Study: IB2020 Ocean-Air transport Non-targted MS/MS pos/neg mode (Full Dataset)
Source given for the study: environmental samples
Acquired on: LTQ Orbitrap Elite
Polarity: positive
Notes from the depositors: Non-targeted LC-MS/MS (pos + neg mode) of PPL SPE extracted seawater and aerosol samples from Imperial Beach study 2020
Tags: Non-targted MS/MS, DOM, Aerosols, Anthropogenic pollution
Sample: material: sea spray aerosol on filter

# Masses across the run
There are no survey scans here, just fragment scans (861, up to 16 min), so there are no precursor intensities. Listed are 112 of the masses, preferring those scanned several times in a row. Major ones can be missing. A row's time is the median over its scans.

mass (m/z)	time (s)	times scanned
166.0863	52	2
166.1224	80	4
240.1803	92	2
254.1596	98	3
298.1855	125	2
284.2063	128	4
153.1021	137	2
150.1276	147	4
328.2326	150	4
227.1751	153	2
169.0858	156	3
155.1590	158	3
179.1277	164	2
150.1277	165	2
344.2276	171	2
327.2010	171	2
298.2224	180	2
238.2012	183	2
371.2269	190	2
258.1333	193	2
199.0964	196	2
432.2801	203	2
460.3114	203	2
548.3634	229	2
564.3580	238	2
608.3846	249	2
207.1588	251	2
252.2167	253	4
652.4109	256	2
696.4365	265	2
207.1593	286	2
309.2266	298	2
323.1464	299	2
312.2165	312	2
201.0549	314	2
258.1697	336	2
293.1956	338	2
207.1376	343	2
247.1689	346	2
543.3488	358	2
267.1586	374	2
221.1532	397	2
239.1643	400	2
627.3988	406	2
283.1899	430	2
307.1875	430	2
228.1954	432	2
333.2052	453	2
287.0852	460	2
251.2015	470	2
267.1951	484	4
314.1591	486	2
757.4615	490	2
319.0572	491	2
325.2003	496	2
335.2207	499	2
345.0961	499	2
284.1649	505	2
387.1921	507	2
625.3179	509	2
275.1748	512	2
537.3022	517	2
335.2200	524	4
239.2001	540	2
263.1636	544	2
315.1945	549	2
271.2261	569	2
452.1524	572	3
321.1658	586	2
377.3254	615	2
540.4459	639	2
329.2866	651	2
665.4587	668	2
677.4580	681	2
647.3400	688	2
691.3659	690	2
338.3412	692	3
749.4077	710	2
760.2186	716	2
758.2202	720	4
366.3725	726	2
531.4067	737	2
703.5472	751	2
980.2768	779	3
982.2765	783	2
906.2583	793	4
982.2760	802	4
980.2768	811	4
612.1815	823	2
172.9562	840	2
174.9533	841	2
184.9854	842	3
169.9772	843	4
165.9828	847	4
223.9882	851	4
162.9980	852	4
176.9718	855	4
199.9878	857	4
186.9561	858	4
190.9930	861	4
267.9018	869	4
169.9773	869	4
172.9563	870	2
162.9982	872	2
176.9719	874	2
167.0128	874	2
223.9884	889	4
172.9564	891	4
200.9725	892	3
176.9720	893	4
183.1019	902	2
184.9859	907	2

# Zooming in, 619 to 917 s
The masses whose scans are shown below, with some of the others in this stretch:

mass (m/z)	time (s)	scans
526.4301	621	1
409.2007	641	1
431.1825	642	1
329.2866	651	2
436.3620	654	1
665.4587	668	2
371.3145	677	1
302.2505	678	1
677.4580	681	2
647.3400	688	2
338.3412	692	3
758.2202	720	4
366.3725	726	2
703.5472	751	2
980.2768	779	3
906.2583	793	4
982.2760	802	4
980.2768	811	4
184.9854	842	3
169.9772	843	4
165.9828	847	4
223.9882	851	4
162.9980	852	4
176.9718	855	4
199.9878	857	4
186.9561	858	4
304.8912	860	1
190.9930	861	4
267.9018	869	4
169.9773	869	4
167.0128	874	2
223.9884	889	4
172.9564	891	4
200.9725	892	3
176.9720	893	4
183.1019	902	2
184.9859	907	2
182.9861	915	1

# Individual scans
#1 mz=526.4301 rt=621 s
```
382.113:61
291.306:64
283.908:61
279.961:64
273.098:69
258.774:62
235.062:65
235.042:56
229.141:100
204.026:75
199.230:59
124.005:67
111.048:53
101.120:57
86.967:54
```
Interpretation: Ion formula C27H60NO8+; adduct and structure open. This scan alone may not settle the call.

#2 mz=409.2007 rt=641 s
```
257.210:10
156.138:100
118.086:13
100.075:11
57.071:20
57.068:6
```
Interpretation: By mass alone: 156.138 C9H18NO+, 118.086 C5H12NO2+, 100.075 C5H10NO+.

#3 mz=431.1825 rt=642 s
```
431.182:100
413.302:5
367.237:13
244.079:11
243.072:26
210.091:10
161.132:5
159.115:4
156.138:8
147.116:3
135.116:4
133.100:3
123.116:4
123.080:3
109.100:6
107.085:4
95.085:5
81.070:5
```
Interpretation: By mass alone: 161.132 C12H17+, 156.138 C9H18NO+, 147.116 C11H15+, 133.100 C10H13+, 123.116 C9H15+, 123.080 C8H11O+, 109.100 C8H13+, 95.085 C7H11+, 81.070 C6H9+.

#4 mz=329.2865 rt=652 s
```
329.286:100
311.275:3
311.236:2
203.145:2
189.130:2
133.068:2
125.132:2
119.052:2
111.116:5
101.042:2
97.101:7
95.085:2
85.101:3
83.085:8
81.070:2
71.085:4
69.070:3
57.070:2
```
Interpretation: Formula candidates: C20H41OS+ 0.57. The first would be C20H40OS as [M+H]+. Under C20H41OS+: fragment formulas: 203.145 C11H23OS+, 189.130 C10H21OS+, 133.068 C6H13OS+, 125.132 C9H17+, 119.052 C5H11OS+, 111.116 C8H15+, 101.042 C5H9S+, 97.101 C7H13+, 95.085 C7H11+, 85.101 C6H13+, 83.085 C6H11+, 81.070 C6H9+, 71.085 C5H11+, 69.070 C5H9+, 57.070 C4H9+.

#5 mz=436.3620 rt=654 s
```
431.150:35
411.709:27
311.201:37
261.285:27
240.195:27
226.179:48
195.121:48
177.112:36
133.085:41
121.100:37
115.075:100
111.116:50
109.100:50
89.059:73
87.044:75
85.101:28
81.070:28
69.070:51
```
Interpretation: Formula candidates: C23H50NO6+ 0.37. By mass alone: 133.085 C6H13O3+, 115.075 C6H11O2+, 109.100 C8H13+, 89.059 C4H9O2+, 87.044 C4H7O2+, 85.101 C6H13+, 81.070 C6H9+, 69.070 C5H9+. Commonly read as 133.085 (polyethylene glycol unit), 89.059 (polyethylene glycol unit), though other structures fit.

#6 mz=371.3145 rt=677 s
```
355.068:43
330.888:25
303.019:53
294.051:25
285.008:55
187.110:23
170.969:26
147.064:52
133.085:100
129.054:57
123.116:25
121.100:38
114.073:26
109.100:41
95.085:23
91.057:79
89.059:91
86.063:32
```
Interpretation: Ion formula probably C22H43O4+.

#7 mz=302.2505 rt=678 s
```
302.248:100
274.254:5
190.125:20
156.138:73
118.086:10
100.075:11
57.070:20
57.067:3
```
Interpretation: Formula candidates: C17H36NOS+ 0.51. The first would be C17H35NOS as [M+H]+. Under C17H36NOS+: fragments: 190.125 C9H20NOS+, 156.138 C9H18NO+, 100.075 C5H10NO+, 57.070 C4H9+.

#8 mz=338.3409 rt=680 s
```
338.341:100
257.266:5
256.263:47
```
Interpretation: Likely N-cyclohexylhexadecanamide, CCCCCCCCCCCCCCCC(=O)NC1CCCCC1 or a close isomer (C22H43NO, [M+H]+). Likely class: Fatty Acyls.
Annotated peaks: 256.263 = C16H34NO+; 338.341 = precursor

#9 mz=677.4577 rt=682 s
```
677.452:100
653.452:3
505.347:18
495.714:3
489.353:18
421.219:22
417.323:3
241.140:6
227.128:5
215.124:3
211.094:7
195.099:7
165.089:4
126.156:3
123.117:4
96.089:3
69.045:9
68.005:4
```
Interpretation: By mass alone: 123.117 C9H15+, 69.045 C3H5N2+.

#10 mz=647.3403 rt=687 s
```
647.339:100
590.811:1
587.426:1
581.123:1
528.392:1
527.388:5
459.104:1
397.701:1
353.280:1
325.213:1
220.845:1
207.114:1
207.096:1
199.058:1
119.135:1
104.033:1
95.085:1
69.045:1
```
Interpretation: By mass alone: 95.085 C7H11+, 69.045 C3H5N2+.

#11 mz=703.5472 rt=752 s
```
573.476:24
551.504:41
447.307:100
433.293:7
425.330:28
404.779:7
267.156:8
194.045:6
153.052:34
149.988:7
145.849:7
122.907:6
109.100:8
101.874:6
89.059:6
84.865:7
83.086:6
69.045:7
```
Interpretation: By mass alone: 109.100 C8H13+, 89.059 C4H9O2+, 83.086 C6H11+, 69.045 C3H5N2+.

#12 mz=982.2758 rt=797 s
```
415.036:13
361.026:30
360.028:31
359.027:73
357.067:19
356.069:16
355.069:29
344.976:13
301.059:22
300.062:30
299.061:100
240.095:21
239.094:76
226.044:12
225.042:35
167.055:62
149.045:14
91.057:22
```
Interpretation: Likely siloxane background ion.

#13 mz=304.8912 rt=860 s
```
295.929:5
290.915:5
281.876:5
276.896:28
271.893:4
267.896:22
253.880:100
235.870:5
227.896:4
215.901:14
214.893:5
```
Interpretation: Likely inorganic or metal-containing ion.

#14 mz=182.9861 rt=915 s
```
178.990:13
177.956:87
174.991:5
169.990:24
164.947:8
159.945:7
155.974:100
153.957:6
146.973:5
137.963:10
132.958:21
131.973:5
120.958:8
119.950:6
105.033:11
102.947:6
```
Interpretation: Likely inorganic or metal-containing ion.

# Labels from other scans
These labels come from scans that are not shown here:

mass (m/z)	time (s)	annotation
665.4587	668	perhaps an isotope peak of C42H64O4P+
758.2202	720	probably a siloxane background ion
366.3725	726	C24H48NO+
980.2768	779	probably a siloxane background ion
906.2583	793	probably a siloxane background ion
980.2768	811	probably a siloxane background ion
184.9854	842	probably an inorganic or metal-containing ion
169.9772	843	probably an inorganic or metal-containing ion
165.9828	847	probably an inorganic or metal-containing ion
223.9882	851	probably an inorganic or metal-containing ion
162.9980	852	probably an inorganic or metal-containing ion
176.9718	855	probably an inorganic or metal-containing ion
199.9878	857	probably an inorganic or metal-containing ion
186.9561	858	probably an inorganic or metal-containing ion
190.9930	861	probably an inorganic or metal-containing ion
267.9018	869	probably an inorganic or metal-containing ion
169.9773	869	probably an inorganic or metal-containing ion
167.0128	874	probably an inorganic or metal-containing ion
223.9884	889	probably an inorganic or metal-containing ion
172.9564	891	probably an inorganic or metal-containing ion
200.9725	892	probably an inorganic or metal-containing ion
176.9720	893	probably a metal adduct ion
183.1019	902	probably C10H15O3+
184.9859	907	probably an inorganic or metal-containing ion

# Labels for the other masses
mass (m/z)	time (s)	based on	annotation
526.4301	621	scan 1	probably C27H60NO8+
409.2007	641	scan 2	unknown
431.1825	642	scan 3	unknown
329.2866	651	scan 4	unknown
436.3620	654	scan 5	unknown
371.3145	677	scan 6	tentatively C22H43O4+
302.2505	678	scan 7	unknown
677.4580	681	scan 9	unknown
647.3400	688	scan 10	unknown
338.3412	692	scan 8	likely N-cyclohexylhexadecanamide or an isomer, C22H43NO [M+H]+, usually a lab contaminant
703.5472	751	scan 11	unknown
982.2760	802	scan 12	probably a siloxane background ion
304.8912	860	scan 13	probably an inorganic or metal-containing ion
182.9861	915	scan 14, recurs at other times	probably an inorganic or metal-containing ion (perhaps background, or a peak's tail)